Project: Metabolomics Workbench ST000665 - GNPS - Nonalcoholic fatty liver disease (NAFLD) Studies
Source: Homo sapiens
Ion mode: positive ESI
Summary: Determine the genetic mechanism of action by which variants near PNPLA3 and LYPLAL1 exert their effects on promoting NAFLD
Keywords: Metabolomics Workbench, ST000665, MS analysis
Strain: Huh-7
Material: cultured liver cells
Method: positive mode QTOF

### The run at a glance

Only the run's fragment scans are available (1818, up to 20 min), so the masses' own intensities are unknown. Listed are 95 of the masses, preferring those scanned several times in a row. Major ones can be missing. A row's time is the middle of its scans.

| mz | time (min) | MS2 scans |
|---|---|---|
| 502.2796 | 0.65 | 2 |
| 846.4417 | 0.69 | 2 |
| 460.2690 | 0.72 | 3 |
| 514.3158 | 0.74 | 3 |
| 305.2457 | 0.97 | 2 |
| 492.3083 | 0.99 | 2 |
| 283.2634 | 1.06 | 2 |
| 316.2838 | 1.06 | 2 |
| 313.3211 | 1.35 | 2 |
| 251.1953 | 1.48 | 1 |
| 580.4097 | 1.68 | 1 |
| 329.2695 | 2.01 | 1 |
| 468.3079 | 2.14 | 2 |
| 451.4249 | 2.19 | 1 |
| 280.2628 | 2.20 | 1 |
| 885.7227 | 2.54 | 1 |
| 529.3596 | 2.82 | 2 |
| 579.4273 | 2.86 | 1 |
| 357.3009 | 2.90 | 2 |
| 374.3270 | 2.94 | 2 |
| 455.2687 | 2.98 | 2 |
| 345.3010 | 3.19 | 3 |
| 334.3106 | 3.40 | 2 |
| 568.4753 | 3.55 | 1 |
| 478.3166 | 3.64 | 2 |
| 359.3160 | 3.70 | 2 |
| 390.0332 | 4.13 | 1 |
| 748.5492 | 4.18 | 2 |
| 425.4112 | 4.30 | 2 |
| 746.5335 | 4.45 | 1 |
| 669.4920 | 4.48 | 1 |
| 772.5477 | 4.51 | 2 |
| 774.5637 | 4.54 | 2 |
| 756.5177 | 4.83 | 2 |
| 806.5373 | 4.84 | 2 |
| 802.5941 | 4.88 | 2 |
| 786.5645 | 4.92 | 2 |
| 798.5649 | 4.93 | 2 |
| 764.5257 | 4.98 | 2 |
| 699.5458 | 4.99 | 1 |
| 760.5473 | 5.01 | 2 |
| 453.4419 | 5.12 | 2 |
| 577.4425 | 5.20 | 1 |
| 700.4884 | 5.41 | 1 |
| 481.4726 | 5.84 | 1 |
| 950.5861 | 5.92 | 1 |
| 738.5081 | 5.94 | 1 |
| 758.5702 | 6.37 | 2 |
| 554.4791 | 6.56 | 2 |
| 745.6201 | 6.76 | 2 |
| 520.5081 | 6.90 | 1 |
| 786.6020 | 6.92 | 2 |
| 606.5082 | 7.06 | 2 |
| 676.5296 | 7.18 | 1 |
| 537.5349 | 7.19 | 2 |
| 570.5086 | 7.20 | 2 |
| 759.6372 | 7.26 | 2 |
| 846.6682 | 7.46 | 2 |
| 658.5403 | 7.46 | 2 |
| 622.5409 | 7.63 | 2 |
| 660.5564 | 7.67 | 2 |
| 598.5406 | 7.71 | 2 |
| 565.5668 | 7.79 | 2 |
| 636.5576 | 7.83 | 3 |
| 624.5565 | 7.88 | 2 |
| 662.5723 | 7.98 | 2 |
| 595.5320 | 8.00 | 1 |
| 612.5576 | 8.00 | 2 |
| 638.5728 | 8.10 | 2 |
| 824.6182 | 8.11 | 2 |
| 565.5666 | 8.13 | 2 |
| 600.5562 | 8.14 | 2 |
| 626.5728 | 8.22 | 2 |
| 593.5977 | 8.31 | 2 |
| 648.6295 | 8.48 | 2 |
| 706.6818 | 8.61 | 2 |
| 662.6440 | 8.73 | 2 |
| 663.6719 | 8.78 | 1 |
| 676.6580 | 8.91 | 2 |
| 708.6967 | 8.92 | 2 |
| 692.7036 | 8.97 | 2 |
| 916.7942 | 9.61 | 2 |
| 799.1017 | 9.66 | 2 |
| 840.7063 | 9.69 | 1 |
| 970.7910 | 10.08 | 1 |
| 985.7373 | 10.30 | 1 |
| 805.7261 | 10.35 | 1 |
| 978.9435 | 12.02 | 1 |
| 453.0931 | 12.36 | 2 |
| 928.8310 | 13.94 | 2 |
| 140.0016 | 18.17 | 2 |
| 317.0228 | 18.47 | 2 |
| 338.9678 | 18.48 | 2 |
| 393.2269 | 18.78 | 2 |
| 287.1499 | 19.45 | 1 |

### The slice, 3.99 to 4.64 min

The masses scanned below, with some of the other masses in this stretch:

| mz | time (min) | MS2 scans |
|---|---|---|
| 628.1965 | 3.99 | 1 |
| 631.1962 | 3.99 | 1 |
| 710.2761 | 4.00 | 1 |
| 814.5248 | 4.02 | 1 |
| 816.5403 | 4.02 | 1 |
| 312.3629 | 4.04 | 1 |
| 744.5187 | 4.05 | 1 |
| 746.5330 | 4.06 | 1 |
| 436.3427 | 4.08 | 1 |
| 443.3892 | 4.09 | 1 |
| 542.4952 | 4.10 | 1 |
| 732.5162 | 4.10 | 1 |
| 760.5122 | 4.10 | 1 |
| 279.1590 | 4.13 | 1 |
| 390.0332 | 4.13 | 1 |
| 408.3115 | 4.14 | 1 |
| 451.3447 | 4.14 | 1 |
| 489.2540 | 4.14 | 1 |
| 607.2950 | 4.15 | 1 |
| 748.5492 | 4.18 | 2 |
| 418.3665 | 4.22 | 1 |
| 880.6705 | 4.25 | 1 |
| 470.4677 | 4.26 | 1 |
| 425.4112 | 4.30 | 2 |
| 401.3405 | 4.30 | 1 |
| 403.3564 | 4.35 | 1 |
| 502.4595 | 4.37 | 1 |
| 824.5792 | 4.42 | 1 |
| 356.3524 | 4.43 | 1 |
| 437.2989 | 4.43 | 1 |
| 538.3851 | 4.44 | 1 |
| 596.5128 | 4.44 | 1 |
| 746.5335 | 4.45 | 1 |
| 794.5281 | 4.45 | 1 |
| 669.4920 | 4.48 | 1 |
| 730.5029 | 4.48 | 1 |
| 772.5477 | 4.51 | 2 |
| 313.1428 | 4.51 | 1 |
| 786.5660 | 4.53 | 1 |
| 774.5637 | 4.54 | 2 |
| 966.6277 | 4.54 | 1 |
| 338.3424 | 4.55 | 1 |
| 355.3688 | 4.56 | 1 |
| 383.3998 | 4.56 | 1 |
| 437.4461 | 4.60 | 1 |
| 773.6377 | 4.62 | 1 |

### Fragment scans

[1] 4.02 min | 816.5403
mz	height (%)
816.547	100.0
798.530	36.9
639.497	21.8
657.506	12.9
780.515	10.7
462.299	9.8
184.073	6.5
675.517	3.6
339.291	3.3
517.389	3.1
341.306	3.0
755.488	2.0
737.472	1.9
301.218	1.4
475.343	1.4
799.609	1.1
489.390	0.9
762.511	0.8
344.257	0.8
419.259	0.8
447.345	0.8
Best ion formula, uncertain: C43H79NO11P+. (p = 0.60).
Peak formulas, by exact mass: m/z 184.073 C5H15NO4P+ | m/z 339.291 C21H39O3+ | m/z 341.306 C21H41O3+ | m/z 462.299 C23H45NO6P+ | m/z 517.389 C32H53O5+ | m/z 755.488 C41H72O10P+ | m/z 780.515 C43H75NO9P+ | m/z 798.530 C43H77NO10P+ | m/z 816.547 C43H79NO11P+ (precursor)

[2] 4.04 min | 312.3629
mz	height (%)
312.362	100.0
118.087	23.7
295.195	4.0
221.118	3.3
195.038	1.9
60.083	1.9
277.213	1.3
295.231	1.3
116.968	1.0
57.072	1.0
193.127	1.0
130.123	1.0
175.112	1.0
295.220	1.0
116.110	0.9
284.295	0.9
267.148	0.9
Best ion formula, uncertain: C21H46N+.

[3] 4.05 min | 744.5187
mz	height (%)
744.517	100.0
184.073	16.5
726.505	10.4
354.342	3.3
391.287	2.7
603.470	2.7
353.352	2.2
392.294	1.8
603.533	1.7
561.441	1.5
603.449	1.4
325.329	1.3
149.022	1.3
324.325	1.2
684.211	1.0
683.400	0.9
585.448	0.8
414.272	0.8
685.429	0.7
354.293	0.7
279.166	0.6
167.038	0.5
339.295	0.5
Likely the lipid PC 32:3;O (C40H74NO9P, [M+H]+). (p = 0.73).
Peak formulas, by exact mass: m/z 184.073 C5H15NO4P+ | m/z 391.287 C24H39O4+ | m/z 603.533 C39H71O4+ | m/z 726.505 C40H73NO8P+ | m/z 744.517 C40H75NO9P+ (precursor)

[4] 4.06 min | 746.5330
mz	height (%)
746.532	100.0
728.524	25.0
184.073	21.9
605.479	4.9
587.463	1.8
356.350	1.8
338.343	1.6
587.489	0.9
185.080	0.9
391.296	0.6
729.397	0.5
Tentatively the lipid PC 32:2;O (C40H76NO9P, [M+H]+). (p = 0.56).
Peak formulas, by exact mass: m/z 184.073 C5H15NO4P+ | m/z 338.343 C22H44NO+ | m/z 587.463 C37H64O3P+ | m/z 605.479 C37H65O6+ | m/z 728.524 C40H75NO8P+ | m/z 746.532 C40H77NO9P+ (precursor)

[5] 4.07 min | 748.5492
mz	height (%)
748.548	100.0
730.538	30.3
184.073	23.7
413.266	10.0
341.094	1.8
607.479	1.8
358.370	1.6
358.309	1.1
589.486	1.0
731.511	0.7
Neutral losses: H2O to 730.538. Candidate ion formulas, none certain: C40H79NO9P+, score 0.83; C45H75NNaO6+, score 0.11. The first would be C40H78NO9P as [M+H]+. Under C40H79NO9P+: peaks explained: 730.538 C40H77NO8P+, 413.266 C19H42O7P+, 358.370 C22H48NO2+, 184.073 C5H15NO4P+.

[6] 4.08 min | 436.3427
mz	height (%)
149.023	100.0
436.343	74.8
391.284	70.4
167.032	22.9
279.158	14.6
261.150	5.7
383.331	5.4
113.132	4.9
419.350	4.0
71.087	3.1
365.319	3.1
C26H46NO4+; most likely C26H42O4 as [M+NH4]+. No structure assigned. (p = 0.94). Likely class: Benzene and substituted derivatives.
Peak formulas, by exact mass: m/z 113.132 C8H17+ | m/z 149.023 C8H5O3+ | m/z 279.158 C16H23O4+ | m/z 391.284 C24H39O4+ | m/z 436.343 C26H46NO4+ (precursor)

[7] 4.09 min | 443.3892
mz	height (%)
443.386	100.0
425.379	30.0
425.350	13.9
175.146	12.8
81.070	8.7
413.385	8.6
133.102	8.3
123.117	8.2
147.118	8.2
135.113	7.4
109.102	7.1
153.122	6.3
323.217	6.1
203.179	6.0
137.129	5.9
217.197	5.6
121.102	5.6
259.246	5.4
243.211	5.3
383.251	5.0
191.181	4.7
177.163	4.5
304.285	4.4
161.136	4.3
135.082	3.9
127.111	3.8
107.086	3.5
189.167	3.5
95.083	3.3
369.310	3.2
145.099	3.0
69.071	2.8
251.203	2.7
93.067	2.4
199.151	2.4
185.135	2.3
Neutral losses: H2O to 425.379. Small ions: 147.118 C11H15+, 133.102 C10H13+, 123.117 C9H15+, 121.102 C9H13+, 109.102 C8H13+, 107.086 C8H11+, 81.070 C6H9+, 69.071 C5H9+.

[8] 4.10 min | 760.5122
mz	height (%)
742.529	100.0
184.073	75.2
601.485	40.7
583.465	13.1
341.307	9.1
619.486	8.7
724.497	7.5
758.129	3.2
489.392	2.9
Best ion formula, uncertain: C40H75NO10P+. (p = 0.78). Likely class: Glycerophospholipids.
Peak formulas, by exact mass: m/z 184.073 C5H15NO4P+ | m/z 341.307 C21H41O3+ | m/z 601.485 C38H65O5+ | m/z 619.486 C38H68O4P+ | m/z 724.497 C40H71NO8P+

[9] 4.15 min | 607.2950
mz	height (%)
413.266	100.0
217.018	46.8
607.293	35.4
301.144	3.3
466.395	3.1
Candidate ion formulas, none certain: C26H48NaO14+, score 0.14.

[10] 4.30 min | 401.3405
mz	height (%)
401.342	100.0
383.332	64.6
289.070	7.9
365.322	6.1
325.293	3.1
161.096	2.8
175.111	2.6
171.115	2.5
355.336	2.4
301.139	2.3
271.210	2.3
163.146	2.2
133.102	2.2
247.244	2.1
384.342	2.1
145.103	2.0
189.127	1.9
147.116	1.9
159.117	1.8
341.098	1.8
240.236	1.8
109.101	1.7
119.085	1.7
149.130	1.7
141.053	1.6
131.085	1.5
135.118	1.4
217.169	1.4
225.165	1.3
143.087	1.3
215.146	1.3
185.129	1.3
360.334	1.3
Ion formula C27H45O2+; adduct and structure open. (p = 0.99).
Peak formulas, by exact mass: m/z 161.096 C11H13O+ | m/z 175.111 C12H15O+ | m/z 365.322 C27H41+ | m/z 383.332 C27H43O+ | m/z 401.342 C27H45O2+ (precursor)

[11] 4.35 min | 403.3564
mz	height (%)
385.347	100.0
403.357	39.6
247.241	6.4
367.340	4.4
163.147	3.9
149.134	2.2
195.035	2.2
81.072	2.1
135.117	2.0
C27H47O2+; most likely C27H46O2 as [M+H]+. No structure assigned. (p = 0.79). Likely class: Steroids and steroid derivatives.
Ranked candidates for C27H46O2 [M+H]+: 5Alpha-Cholestan-3Beta-Ol-6-One, CC(C)CCCC(C)C1CCC2C3CC(=O)C4CC(O)CCC4(C)C3CCC12C 0.10 | 7alpha-Hydroxycholesterol, CC(C)CCCC(C)C1CCC2C3C(O)C=C4CC(O)CCC4(C)C3CCC12C 0.07 | 4beta-hydroxy-cholesterol (LMST01010014), CC(C)CCCC(C)C1CCC2C3CC=C4C(O)C(O)CCC4(C)C3CCC12C 0.05 | not listed 0.78
Peak formulas, by exact mass: m/z 247.241 C18H31+ | m/z 385.347 C27H45O+ | m/z 403.357 C27H47O2+ (precursor)

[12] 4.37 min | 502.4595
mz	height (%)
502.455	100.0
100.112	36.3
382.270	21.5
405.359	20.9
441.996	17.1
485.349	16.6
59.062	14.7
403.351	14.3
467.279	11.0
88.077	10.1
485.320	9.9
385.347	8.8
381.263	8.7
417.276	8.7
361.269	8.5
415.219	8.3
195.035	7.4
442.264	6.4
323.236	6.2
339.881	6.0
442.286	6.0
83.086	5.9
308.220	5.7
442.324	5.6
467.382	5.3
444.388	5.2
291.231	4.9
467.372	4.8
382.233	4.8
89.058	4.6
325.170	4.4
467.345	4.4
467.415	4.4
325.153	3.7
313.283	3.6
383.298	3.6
Small ions: 100.112 C6H14N+, 88.077 C4H10NO+, 83.086 C6H11+.

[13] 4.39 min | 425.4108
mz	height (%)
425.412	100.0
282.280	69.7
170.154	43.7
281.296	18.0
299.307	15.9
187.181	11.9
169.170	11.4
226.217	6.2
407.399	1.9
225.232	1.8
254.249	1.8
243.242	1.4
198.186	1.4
C26H53N2O2+; most likely C26H52N2O2 as [M+H]+. No structure assigned. (p = 0.98).
Ranked candidates for C26H52N2O2 [M+H]+: CCCCCCCCCCCCCCCC(=O)NCCNC(=O)CCCCCCC (in silico) 0.20 | not listed 0.80
Peak formulas, by exact mass: m/z 169.170 C10H21N2+ | m/z 170.154 C10H20NO+ | m/z 187.181 C10H23N2O+ | m/z 226.217 C14H28NO+ | m/z 281.296 C18H37N2+ | m/z 282.280 C18H36NO+ | m/z 299.307 C18H39N2O+ | m/z 425.412 C26H53N2O2+ (precursor)

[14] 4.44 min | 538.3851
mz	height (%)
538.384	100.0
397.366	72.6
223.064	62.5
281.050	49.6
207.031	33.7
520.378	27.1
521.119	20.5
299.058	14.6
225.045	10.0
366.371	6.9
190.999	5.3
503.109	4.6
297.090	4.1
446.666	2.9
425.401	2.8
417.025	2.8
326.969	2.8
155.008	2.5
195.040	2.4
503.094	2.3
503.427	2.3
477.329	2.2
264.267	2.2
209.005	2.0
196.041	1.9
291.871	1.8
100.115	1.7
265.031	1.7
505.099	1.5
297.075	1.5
LPE 22:0, C27H56NO7P, [M+H]+; lysophosphatidylethanolamine by its class-specific fragments.
Peak formulas, by exact mass: m/z 520.378 C27H55NO6P+ | m/z 538.384 C27H57NO7P+ (precursor)

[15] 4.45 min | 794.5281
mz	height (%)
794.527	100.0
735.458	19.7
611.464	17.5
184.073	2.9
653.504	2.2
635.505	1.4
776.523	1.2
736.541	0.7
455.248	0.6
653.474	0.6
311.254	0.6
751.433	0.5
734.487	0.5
Best ion formula, uncertain: C42H78NNaO9P+. (p = 0.82). Likely class: Glycerophospholipids.
Peak formulas, by exact mass: m/z 735.458 C39H69NaO9P+ | m/z 776.523 C42H76NNaO8P+ | m/z 794.527 C42H78NNaO9P+ (precursor)

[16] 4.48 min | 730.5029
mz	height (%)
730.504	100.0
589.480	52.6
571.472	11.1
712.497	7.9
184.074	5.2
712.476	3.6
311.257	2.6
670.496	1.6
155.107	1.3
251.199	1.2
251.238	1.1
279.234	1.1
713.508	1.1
Ion formula C39H73NO9P+; adduct and structure open. (p = 0.97). Likely class: Glycerophospholipids.
Peak formulas, by exact mass: m/z 184.074 C5H15NO4P+ | m/z 311.257 C19H35O3+ | m/z 571.472 C37H63O4+ | m/z 589.480 C37H66O3P+ | m/z 712.497 C39H71NO8P+ | m/z 730.504 C39H73NO9P+ (precursor)

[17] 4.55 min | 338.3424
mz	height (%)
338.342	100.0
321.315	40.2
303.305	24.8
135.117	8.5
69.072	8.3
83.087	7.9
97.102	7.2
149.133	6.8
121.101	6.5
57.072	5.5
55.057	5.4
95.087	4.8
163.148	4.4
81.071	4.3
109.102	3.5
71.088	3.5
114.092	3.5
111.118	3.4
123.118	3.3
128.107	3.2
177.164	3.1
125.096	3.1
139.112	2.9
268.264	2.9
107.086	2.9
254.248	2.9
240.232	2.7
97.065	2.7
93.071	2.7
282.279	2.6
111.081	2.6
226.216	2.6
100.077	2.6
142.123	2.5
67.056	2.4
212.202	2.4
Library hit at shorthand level: FA 22:1 amide | C22H43NO | [M+H]+. The chain is known only by its carbons and double bonds. (fatty acid amide).
Peak formulas, by exact mass: m/z 81.071 C6H9+ | m/z 83.087 C6H11+ | m/z 93.071 C7H9+ | m/z 95.087 C7H11+ | m/z 97.065 C6H9O+ | m/z 97.102 C7H13+ | m/z 100.077 C5H10NO+ | m/z 107.086 C8H11+ | m/z 109.102 C8H13+ | m/z 111.081 C7H11O+ | m/z 111.118 C8H15+ | m/z 114.092 C6H12NO+ | m/z 121.101 C9H13+ | m/z 123.118 C9H15+ | m/z 125.096 C8H13O+ | m/z 128.107 C7H14NO+ | m/z 135.117 C10H15+ | m/z 139.112 C9H15O+ | m/z 142.123 C8H16NO+ | m/z 149.133 C11H17+ | m/z 163.148 C12H19+ | m/z 177.164 C13H21+ | m/z 212.202 C13H26NO+ | m/z 226.216 C14H28NO+ | m/z 240.232 C15H30NO+ | m/z 254.248 C16H32NO+ | m/z 303.305 C22H39+ | m/z 321.315 C22H41O+ | m/z 338.342 C22H44NO+ (precursor)

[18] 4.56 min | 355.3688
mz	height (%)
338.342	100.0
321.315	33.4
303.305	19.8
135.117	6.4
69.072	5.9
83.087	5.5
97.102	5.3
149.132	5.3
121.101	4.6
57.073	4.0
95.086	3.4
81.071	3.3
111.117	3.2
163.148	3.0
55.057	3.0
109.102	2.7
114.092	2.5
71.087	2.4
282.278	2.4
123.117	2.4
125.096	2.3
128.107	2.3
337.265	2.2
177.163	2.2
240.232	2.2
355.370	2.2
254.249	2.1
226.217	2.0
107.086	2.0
Appears at about the same time as scan 17, and the two masses fit one molecule, C22H43NO, as [M+H]+ there and [M+NH4]+ here. So this ion is probably C22H47N2O+.
Peak formulas, by exact mass: m/z 83.087 C6H11+ | m/z 97.102 C7H13+ | m/z 121.101 C9H13+ | m/z 135.117 C10H15+ | m/z 149.132 C11H17+ | m/z 338.342 C22H44NO+ | m/z 355.370 C22H47N2O+ (precursor)

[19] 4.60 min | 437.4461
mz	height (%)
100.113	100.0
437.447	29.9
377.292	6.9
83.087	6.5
C28H57N2O+; most likely C28H56N2O as [M+H]+. No structure assigned. (p = 0.94).
Peak formulas, by exact mass: m/z 83.087 C6H11+ | m/z 100.113 C6H14N+ | m/z 437.447 C28H57N2O+ (precursor)

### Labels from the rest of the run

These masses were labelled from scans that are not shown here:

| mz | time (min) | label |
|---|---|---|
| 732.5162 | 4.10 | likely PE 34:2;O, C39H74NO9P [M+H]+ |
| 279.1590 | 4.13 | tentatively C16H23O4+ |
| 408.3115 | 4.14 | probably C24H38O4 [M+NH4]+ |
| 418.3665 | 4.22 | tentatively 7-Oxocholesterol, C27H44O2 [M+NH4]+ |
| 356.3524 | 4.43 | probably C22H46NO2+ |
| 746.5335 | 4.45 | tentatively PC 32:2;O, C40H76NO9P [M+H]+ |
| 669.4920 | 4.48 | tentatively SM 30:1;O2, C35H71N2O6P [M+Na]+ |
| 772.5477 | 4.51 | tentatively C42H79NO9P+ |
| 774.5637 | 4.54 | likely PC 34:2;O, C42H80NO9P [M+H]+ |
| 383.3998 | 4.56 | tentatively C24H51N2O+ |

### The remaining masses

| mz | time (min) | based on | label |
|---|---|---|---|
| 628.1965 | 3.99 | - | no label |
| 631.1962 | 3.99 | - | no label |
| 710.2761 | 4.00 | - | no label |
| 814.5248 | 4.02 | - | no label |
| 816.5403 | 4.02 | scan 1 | tentatively C43H79NO11P+ |
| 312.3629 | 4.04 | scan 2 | tentatively C21H46N+ |
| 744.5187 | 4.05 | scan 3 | likely PC 32:3;O, C40H74NO9P [M+H]+ |
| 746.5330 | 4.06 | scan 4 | tentatively PC 32:2;O, C40H76NO9P [M+H]+ |
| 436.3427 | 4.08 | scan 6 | probably C26H42O4 [M+NH4]+ |
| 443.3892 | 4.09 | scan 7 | no label |
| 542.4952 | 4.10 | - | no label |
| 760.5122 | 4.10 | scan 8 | tentatively C40H75NO10P+ |
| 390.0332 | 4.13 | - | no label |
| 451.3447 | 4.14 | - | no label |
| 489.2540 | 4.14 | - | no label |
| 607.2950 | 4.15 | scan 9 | no label |
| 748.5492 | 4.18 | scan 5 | no label |
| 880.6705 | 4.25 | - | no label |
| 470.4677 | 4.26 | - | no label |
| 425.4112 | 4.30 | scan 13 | probably C26H52N2O2 [M+H]+ |
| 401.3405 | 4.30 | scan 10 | C27H45O2+ |
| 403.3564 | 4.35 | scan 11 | probably C27H46O2 [M+H]+ |
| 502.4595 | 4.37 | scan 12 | no label |
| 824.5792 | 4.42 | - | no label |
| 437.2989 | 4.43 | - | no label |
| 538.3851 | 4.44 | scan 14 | LPE 22:0, C27H56NO7P [M+H]+ |
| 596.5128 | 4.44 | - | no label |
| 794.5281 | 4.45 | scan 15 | tentatively C42H78NNaO9P+ |
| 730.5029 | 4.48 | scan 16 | C39H73NO9P+ |
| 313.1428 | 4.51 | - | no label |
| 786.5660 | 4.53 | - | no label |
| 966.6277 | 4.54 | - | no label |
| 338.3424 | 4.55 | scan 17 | putatively FA 22:1 amide, C22H43NO [M+H]+, usually a lab contaminant |
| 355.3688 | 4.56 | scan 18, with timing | probably [M+NH4]+ of the molecule that gives 338.3424 (putatively FA 22:1 amide), usually a lab contaminant |
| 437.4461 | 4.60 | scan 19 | probably C28H56N2O [M+H]+ |
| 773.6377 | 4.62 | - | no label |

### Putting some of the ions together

- At 4.55 min, 2 masses probably come from one molecule, putatively FA 22:1 amide (C22H43NO), usually a lab contaminant: 338.3424 [M+H]+ and 355.3688 [M+NH4]+.